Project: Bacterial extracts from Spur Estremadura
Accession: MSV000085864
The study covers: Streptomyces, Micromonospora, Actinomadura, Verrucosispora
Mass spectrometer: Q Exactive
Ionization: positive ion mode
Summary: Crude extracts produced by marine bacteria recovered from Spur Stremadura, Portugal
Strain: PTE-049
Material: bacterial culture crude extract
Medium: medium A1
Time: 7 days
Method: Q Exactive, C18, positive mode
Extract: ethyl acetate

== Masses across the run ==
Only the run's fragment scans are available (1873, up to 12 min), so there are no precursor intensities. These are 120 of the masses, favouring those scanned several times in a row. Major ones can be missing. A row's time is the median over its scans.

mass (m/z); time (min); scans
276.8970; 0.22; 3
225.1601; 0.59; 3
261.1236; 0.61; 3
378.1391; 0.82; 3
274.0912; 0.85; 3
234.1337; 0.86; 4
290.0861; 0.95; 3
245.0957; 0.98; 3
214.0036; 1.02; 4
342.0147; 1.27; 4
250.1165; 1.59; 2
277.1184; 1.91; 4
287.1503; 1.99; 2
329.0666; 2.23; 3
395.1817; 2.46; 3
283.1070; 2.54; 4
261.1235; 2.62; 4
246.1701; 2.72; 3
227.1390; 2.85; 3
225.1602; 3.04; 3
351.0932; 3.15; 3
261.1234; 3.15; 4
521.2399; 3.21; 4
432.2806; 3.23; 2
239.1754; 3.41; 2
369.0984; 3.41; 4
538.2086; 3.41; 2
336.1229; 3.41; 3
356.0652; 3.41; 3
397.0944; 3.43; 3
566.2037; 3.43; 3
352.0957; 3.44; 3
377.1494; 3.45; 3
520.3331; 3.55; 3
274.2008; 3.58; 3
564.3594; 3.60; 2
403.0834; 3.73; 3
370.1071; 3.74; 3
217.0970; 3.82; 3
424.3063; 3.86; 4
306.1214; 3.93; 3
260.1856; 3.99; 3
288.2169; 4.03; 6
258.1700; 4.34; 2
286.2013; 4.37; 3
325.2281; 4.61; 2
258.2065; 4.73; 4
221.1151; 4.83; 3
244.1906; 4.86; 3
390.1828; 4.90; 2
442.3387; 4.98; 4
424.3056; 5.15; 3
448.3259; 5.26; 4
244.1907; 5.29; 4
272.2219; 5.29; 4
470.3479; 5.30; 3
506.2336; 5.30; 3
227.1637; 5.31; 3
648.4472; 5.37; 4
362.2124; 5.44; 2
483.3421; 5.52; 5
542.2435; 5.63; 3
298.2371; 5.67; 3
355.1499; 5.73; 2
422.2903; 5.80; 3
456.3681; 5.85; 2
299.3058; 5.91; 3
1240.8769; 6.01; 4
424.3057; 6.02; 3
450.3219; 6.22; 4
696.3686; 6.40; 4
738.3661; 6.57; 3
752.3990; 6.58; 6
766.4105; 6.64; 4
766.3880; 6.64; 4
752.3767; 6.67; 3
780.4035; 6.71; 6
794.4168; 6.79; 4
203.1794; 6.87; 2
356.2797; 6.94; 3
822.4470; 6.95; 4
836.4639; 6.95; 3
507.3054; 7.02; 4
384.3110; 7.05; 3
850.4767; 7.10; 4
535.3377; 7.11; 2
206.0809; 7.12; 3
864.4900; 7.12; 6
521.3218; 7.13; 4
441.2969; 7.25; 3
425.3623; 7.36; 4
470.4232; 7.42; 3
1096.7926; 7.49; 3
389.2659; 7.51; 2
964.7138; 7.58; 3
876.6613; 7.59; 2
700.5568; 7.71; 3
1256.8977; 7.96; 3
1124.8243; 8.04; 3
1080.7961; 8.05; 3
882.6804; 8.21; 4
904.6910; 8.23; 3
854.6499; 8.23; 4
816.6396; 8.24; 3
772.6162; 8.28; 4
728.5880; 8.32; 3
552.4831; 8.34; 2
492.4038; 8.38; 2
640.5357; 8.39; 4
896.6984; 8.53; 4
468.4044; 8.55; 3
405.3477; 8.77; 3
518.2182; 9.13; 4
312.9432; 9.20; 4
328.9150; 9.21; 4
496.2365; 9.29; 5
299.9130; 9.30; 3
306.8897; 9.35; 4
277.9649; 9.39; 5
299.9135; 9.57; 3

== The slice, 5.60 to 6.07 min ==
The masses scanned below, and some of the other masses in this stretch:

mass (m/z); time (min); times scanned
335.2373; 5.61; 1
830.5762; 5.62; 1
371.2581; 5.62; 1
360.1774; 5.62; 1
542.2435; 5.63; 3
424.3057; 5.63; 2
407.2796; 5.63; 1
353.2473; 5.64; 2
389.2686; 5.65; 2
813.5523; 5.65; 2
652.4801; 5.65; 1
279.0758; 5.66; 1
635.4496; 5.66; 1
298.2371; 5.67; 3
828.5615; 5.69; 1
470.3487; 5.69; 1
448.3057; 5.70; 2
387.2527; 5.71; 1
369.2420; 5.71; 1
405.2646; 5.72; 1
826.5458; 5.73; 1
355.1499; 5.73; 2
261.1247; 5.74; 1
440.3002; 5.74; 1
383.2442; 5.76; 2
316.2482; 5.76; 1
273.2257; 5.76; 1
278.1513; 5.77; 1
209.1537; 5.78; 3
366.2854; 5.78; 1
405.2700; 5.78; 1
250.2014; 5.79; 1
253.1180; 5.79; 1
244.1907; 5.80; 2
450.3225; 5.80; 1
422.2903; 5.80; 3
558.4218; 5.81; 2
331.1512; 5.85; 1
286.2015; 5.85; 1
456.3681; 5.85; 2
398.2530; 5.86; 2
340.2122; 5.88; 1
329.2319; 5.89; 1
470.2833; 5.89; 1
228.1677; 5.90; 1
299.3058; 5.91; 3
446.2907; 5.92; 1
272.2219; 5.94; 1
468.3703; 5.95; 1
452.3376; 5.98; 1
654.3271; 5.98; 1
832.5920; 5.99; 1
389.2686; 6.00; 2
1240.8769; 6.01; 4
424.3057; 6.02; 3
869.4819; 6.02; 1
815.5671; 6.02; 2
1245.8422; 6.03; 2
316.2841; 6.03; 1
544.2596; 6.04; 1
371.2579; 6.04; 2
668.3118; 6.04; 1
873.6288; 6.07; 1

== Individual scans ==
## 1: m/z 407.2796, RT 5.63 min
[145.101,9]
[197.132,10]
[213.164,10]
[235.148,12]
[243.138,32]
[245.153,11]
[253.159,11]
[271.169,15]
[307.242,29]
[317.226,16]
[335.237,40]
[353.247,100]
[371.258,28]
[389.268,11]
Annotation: Peaks explained: 371.258 C24H35O3+, 353.247 C24H33O2+, 335.237 C24H31O+, 317.226 C24H29+, 307.242 C23H31+, 245.153 C16H21O2+. Level 2: 3-alpha-7-beta-12-keto | C24H38O5 | [M+H]+ | CC(CCC(=O)O)C1CCC2C3C(O)CC4CC(O)CCC4(C)C3CC(=O)C12C. Class: Lipids and lipid-like molecules / Steroids and steroid derivatives.

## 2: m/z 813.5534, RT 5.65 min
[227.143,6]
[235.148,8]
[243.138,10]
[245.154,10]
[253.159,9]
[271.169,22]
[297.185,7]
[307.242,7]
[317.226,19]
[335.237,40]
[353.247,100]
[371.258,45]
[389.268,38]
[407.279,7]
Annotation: Appears at about the same time as scan 1, and together they fit one molecule, C24H38O5, as [M+H]+ there and [2M+H]+ here. That would make the ion C48H77O10+.

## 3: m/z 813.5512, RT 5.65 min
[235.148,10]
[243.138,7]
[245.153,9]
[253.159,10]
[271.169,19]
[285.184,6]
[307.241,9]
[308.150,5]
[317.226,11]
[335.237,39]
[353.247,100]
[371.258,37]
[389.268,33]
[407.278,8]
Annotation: Elutes with scan 1, and the two masses fit one molecule, C24H38O5, as [M+H]+ there and [2M+H]+ here. So this ion is probably C48H77O10+.

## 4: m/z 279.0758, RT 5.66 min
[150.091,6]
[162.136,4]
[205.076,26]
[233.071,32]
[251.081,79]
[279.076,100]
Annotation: Assigned ions: 251.081 C15H11N2O2+, 233.071 C15H9N2O+, 205.076 C14H9N2+. Likely formula C16H10N2O3 ([M+H]+, ion C16H11N2O3+). (p = 0.96).
Structure candidates for C16H10N2O3 [M+H]+, most likely first:
0.24 1-(furan-3-yl)-9H-pyrido[3,4-b]indole-3-carboxylic acid, O=C(O)c1cc2c([nH]c3ccccc32)c(-c2ccoc2)n1
0.23 Dehydroxymethylflazine, O=C(O)c1cc2c([nH]c3ccccc32)c(-c2ccco2)n1
0.04 O=C(O)C(=O)c1c[nH]c2c1ccc1c3ccccc3[nH]c12
0.03 11-oxo-5,10-dihydroindolo[3,2-b]quinoline-9-carboxylic acid, O=C(O)c1cccc2c1[nH]c1c(=O)c3ccccc3[nH]c12
0.46 none of these

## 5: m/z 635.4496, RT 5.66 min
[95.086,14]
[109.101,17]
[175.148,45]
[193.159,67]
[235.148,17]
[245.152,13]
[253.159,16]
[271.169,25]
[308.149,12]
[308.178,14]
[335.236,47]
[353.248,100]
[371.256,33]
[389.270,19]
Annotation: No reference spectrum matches. No confident formula. Fragments with one fitting formula: 109.101 C8H13+, 95.086 C7H11+.

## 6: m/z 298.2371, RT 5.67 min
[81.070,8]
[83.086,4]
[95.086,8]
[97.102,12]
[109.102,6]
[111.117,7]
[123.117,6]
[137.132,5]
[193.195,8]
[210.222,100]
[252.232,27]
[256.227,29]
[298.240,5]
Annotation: Assigned ions: 256.227 C15H30NO2+, 252.232 C16H30NO+, 210.222 C14H28N+. Likely formula C17H31NO3 ([M+H]+, ion C17H32NO3+). (p = 0.96) Likely class: Carboxylic acids and derivatives.

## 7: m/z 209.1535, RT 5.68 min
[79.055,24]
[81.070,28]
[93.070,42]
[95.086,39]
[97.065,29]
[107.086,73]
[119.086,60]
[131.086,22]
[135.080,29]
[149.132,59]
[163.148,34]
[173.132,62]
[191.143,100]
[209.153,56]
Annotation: Assigned product ions: 191.143 C13H19O+, 173.132 C13H17+, 149.132 C11H17+, 119.086 C9H11+, 107.086 C8H11+, 93.070 C7H9+. Ion formula C13H21O2+; adduct and structure open. (p = 1.00)

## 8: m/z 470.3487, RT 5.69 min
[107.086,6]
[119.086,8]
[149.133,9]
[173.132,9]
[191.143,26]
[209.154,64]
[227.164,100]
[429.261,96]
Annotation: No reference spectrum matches. No confident formula. Fragments with one fitting formula: 173.132 C13H17+, 149.133 C11H17+, 119.086 C9H11+, 107.086 C8H11+.

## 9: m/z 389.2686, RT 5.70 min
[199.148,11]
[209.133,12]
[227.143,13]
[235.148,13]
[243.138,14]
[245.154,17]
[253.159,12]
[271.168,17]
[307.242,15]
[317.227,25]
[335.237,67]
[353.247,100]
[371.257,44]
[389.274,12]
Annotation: Appears at about the same time as scan 1, and together they fit one molecule, C24H38O5, as [M+H]+ there and [M+H-H2O]+ here. That would make the ion C24H37O4+.

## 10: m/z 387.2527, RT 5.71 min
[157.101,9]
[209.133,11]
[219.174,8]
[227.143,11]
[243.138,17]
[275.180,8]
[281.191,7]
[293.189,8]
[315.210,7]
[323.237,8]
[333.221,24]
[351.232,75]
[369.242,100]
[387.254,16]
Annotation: Assigned ions: 369.242 C24H33O3+, 351.232 C24H31O2+, 333.221 C24H29O+. Level 3: related to the [M+H-H2O]+ ion of Dehydrocholic acid, CC(CCC(=O)O)C1CCC2C3C(=O)CC4CC(=O)CCC4(C)C3CC(=O)C12C, with +H2 (+2.0157 Da). That gives C24H35O4+. Most simply two more hydrogens (a reduced form), position undetermined. The formula is firmer than the structure.

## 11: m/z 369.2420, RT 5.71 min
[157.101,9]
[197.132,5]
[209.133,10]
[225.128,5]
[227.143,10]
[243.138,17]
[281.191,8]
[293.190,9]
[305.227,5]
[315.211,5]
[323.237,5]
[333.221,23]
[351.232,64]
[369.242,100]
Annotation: Peaks explained: 351.232 C24H31O2+, 333.221 C24H29O+. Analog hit: Dehydrocholic acid | CC(CCC(=O)O)C1CCC2C3C(=O)CC4CC(=O)CCC4(C)C3CC(=O)C12C | [M+H-H2O]+ | delta -15.9949 | -O. Ion formula C24H33O3+. Treat the relationship as a lead only.

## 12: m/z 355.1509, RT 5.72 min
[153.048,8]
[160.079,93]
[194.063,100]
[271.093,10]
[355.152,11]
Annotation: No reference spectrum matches. Formula candidates: C17H27N2O2S2+, score 0.43.

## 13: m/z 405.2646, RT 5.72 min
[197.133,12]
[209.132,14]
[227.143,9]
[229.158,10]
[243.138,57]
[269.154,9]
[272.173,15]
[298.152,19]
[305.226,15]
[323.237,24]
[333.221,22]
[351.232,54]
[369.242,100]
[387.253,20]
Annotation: Fragments: 369.242 C24H33O3+, 351.232 C24H31O2+, 243.138 C16H19O2+. Ion formula C24H37O5+; adduct and structure open. (p = 1.00) Likely class: Steroids and steroid derivatives.

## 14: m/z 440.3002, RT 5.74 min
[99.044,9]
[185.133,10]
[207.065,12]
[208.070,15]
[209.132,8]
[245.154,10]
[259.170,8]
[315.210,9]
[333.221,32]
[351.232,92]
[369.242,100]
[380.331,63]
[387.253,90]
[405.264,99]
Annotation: Assigned ions: 405.264 C24H37O5+, 369.242 C24H33O3+. Likely formula C24H38O6 ([M+NH4]+, ion C24H42NO6+). (p = 0.93). Likely class: Steroids and steroid derivatives.
Structure candidates for C24H38O6 [M+NH4]+, most likely first:
0.07 CC(CCC(=O)O)C1CCC2C3C(=O)C(O)C4CC(O)CCC4(C)C3CC(O)C12C
0.06 CC(CCC(=O)O)C1CCC2C3C(O)CC4CC(O)CCC4(C)C3C(=O)C(O)C12C
0.87 none of these

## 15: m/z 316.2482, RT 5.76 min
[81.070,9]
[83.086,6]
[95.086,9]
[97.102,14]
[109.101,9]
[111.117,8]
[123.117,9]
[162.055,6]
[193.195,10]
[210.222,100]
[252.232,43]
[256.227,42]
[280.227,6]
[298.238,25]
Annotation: Fragment formulas: 298.238 C17H32NO3+, 256.227 C15H30NO2+, 252.232 C16H30NO+, 210.222 C14H28N+. Ion formula C17H34NO4+; adduct and structure open. (p = 0.99) Likely class: Carboxylic acids and derivatives.

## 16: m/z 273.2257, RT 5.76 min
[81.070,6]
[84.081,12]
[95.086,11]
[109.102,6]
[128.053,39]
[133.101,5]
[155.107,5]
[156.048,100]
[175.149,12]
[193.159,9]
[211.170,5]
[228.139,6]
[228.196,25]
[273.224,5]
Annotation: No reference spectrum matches. No confident formula.

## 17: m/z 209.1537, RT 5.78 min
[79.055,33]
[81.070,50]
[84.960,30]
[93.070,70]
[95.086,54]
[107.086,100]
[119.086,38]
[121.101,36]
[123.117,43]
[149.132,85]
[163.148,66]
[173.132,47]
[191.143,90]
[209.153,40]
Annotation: Fragment formulas: 191.143 C13H19O+, 149.132 C11H17+, 107.086 C8H11+. Ion formula C13H21O2+; adduct and structure open. (p = 1.00)

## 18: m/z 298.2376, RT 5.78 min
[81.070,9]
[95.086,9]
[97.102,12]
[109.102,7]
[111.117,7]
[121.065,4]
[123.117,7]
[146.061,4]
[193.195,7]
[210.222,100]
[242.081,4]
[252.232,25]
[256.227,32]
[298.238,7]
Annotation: Fragment formulas: 256.227 C15H30NO2+, 252.232 C16H30NO+, 210.222 C14H28N+, 97.102 C7H13+. Ion formula C17H32NO3+; adduct and structure open. (p = 1.00) Likely class: Carboxylic acids and derivatives.

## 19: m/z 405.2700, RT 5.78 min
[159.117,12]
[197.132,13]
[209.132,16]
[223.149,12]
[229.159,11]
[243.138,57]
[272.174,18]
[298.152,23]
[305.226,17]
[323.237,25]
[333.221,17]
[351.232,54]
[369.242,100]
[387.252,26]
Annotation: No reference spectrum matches. No confident formula. Fragments with one fitting formula: 159.117 C12H15+.

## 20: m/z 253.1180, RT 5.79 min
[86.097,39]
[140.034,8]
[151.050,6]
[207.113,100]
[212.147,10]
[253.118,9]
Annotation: Assigned product ions: 207.113 C11H15N2O2+, 140.034 C6H6NO3+, 86.097 C5H12N+. Likely formula C12H16N2O4 ([M+H]+, ion C12H17N2O4+). (p = 0.98).
Structure candidates for C12H16N2O4 [M+H]+, most likely first:
0.16 CCC(C)C(NC(=O)c1ncccc1O)C(=O)O
0.84 none of these

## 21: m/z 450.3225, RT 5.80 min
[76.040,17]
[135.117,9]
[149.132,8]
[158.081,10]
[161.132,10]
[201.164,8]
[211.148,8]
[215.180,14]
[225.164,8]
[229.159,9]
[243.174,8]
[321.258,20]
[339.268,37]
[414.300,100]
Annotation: Fragments: 414.300 C26H40NO3+, 339.268 C24H35O+, 321.258 C24H33+. [M+H]+ of C26H43NO5: Glycoursodeoxycholic acid, CC(CCC(=O)NCC(=O)O)C1CCC2C3C(O)CC4CC(O)CCC4(C)C3CCC12C, or an isomer much like it. (p = 0.97) Likely class: Steroids and steroid derivatives.

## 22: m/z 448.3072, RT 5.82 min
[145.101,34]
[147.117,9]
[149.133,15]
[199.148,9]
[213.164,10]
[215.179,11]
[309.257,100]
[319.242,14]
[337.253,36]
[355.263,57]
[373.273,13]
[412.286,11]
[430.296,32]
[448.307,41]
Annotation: Fragments: 355.263 C24H35O2+, 337.253 C24H33O+, 309.257 C23H33+, 145.101 C11H13+. Ion formula C26H42NO5+; adduct and structure open. (p = 1.00) Likely class: Steroids and steroid derivatives.

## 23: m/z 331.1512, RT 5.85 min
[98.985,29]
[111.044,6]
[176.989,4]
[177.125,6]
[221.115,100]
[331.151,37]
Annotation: Assigned product ions: 221.115 C11H18NaO3+, 177.125 C10H18NaO+, 111.044 C6H7O2+. Best ion formula, uncertain: C17H24NaO5+. (p = 0.70)

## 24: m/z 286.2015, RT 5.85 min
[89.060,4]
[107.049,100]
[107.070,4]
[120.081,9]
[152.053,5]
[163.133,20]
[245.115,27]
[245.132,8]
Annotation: Assigned product ions: 163.133 C8H19O3+, 107.070 C4H11O3+, 107.049 C7H7O+. Likely formula C15H24O4 ([M+NH4]+, ion C15H28NO4+). (p = 0.97)

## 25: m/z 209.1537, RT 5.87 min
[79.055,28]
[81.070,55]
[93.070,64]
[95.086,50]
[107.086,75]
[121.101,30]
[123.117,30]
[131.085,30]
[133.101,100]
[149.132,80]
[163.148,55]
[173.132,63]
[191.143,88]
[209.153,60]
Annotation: Assigned product ions: 191.143 C13H19O+, 133.101 C10H13+. Ion formula C13H21O2+; adduct and structure open. (p = 1.00)

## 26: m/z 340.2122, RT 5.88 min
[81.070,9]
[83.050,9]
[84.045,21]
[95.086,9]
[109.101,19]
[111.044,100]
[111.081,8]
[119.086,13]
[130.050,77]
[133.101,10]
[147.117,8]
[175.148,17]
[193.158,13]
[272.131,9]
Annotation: Assigned product ions: 130.050 C5H8NO3+, 111.044 C6H7O2+. Ion formula C18H30NO5+; adduct and structure open. (p = 0.98)

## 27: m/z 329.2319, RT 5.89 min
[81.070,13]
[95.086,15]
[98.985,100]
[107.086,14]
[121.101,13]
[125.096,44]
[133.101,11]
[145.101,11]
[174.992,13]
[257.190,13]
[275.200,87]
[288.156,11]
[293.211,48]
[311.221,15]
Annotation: Peaks explained: 293.211 C18H29O3+, 275.200 C18H27O2+, 125.096 C8H13O+, 95.086 C7H11+. Ion formula C18H33O5+; adduct and structure open. (p = 0.98)

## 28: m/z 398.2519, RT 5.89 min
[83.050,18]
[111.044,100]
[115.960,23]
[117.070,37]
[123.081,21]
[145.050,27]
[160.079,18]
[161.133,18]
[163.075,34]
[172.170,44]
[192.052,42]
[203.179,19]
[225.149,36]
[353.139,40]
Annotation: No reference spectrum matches. No confident formula. Fragments with one fitting formula: 172.170 C10H22NO+, 161.133 C12H17+, 123.081 C8H11O+, 117.070 C9H9+, 111.044 C6H7O2+.

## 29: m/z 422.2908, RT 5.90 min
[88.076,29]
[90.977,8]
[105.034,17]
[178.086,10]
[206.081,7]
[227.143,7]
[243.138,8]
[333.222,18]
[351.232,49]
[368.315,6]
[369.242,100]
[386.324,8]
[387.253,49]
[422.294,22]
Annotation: Assigned product ions: 369.242 C24H33O3+, 351.232 C24H31O2+. Ion formula C24H40NO5+; adduct and structure open. (p = 1.00)

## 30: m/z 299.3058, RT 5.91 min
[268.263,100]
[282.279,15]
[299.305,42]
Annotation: Assigned product ions: 282.279 C18H36NO+, 268.263 C17H34NO+. [M+H]+ of C18H38N2O; a weak lead is N-[3-(methylamino)propyl]tetradecanamide, CCCCCCCCCCCCCC(=O)NCCCNC or something close to it. (p = 0.66)

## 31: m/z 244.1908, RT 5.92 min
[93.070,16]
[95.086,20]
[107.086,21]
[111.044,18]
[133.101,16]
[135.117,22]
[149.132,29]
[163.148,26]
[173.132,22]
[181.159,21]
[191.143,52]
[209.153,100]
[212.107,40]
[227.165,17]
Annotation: Assigned ions: 209.153 C13H21O2+, 191.143 C13H19O+. Likely formula C13H22O3 ([M+NH4]+, ion C13H26NO3+). (p = 0.95)

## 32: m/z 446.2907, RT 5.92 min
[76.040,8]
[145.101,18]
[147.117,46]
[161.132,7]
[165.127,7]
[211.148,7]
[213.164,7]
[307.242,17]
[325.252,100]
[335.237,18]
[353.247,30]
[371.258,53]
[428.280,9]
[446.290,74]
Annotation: Assigned ions: 371.258 C24H35O3+, 325.252 C23H33O+, 147.117 C11H15+. Ion formula C26H40NO5+; adduct and structure open. (p = 1.00) Likely class: Steroids and steroid derivatives.

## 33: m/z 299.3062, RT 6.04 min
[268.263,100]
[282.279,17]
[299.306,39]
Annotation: Assigned ions: 282.279 C18H36NO+, 268.263 C17H34NO+. [M+H]+ of C18H38N2O; a weak lead is N-[3-(methylamino)propyl]tetradecanamide, CCCCCCCCCCCCCC(=O)NCCCNC or something close to it. (p = 0.66)

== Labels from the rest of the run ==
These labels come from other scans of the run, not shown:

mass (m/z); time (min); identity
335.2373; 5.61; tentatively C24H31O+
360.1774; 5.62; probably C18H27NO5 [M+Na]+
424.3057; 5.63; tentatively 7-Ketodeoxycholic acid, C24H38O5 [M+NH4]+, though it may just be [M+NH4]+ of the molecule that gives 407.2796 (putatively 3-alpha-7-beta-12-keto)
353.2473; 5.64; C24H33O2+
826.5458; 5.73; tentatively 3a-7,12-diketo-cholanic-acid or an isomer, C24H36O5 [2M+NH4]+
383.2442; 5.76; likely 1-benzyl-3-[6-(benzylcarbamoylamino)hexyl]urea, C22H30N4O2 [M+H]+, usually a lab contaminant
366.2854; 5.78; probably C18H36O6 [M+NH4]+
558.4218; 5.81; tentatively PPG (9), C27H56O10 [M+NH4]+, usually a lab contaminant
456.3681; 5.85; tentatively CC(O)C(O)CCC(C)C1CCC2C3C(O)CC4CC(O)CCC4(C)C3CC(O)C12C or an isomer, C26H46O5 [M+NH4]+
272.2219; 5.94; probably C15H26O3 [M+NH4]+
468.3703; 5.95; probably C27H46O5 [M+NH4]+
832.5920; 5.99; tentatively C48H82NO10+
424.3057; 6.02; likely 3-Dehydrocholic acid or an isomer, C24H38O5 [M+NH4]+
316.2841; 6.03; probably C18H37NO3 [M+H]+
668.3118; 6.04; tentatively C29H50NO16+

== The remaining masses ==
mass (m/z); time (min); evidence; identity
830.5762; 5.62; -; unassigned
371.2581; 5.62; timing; probably [M+H-2H2O]+ of the molecule that gives 407.2796 (putatively 3-alpha-7-beta-12-keto)
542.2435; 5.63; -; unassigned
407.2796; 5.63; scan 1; putatively 3-alpha-7-beta-12-keto, C24H38O5 [M+H]+
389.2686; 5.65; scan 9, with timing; probably [M+H-H2O]+ of the molecule that gives 407.2796 (putatively 3-alpha-7-beta-12-keto)
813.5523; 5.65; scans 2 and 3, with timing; probably [2M+H]+ of the molecule that gives 407.2796 (putatively 3-alpha-7-beta-12-keto)
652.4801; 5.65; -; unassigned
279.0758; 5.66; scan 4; probably C16H10N2O3 [M+H]+
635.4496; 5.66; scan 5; unassigned
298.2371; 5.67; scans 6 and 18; probably C17H31NO3 [M+H]+
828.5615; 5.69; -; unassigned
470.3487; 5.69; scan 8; unassigned
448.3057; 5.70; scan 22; C26H42NO5+
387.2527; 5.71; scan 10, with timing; probably [M+H-H2O]+ of the molecule that gives 826.5458 (tentatively 3a-7,12-diketo-cholanic-acid or an isomer)
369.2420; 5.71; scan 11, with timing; probably [M+H-2H2O]+ of the molecule that gives 826.5458 (tentatively 3a-7,12-diketo-cholanic-acid or an isomer)
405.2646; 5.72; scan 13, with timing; probably [M+H]+ of the molecule that gives 826.5458 (tentatively 3a-7,12-diketo-cholanic-acid or an isomer)
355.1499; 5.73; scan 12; unassigned
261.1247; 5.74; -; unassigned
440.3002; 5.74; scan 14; probably C24H38O6 [M+NH4]+
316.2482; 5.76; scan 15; C17H34NO4+
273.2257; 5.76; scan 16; unassigned
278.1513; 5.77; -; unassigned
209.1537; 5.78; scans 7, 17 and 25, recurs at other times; C13H21O2+ (perhaps background, or a peak's tail)
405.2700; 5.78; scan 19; unassigned
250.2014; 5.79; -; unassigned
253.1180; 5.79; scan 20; probably C12H16N2O4 [M+H]+
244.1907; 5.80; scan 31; probably C13H22O3 [M+NH4]+
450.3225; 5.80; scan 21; Glycoursodeoxycholic acid or an isomer, C26H43NO5 [M+H]+
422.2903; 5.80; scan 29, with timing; probably [M+NH4]+ of the molecule that gives 826.5458 (tentatively 3a-7,12-diketo-cholanic-acid or an isomer)
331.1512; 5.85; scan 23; tentatively C17H24NaO5+
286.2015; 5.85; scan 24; probably C15H24O4 [M+NH4]+
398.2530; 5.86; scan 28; unassigned
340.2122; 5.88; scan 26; C18H30NO5+
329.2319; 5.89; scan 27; C18H33O5+
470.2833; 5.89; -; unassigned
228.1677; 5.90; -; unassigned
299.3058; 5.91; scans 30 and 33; tentatively N-[3-(methylamino)propyl]tetradecanamide or an isomer, C18H38N2O [M+H]+, usually a lab contaminant
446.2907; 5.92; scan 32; C26H40NO5+
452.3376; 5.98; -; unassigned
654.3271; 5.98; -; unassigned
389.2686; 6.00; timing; probably [M+H-H2O]+ of the molecule that gives 424.3057 (likely 3-Dehydrocholic acid or an isomer)
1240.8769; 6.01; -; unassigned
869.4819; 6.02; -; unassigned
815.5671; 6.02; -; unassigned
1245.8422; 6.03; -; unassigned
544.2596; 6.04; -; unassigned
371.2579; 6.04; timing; probably [M+H-2H2O]+ of the molecule that gives 424.3057 (likely 3-Dehydrocholic acid or an isomer)
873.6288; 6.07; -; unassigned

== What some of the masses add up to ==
- At 5.63 min, 4 masses probably come from one molecule, putatively 3-alpha-7-beta-12-keto (C24H38O5): 407.2796 [M+H]+, 389.2686 [M+H-H2O]+, 371.2581 [M+H-2H2O]+ and 813.5523 [2M+H]+.
- At 5.73 min, 5 masses probably come from one molecule, tentatively 3a-7,12-diketo-cholanic-acid or an isomer (C24H36O5): 826.5458 [2M+NH4]+, 405.2646 [M+H]+, 422.2903 [M+NH4]+, 387.2527 [M+H-H2O]+ and 369.2420 [M+H-2H2O]+.
- At 6.02 min, 3 masses probably come from one molecule, likely 3-Dehydrocholic acid or an isomer (C24H38O5): 424.3057 [M+NH4]+, 389.2686 [M+H-H2O]+ and 371.2579 [M+H-2H2O]+.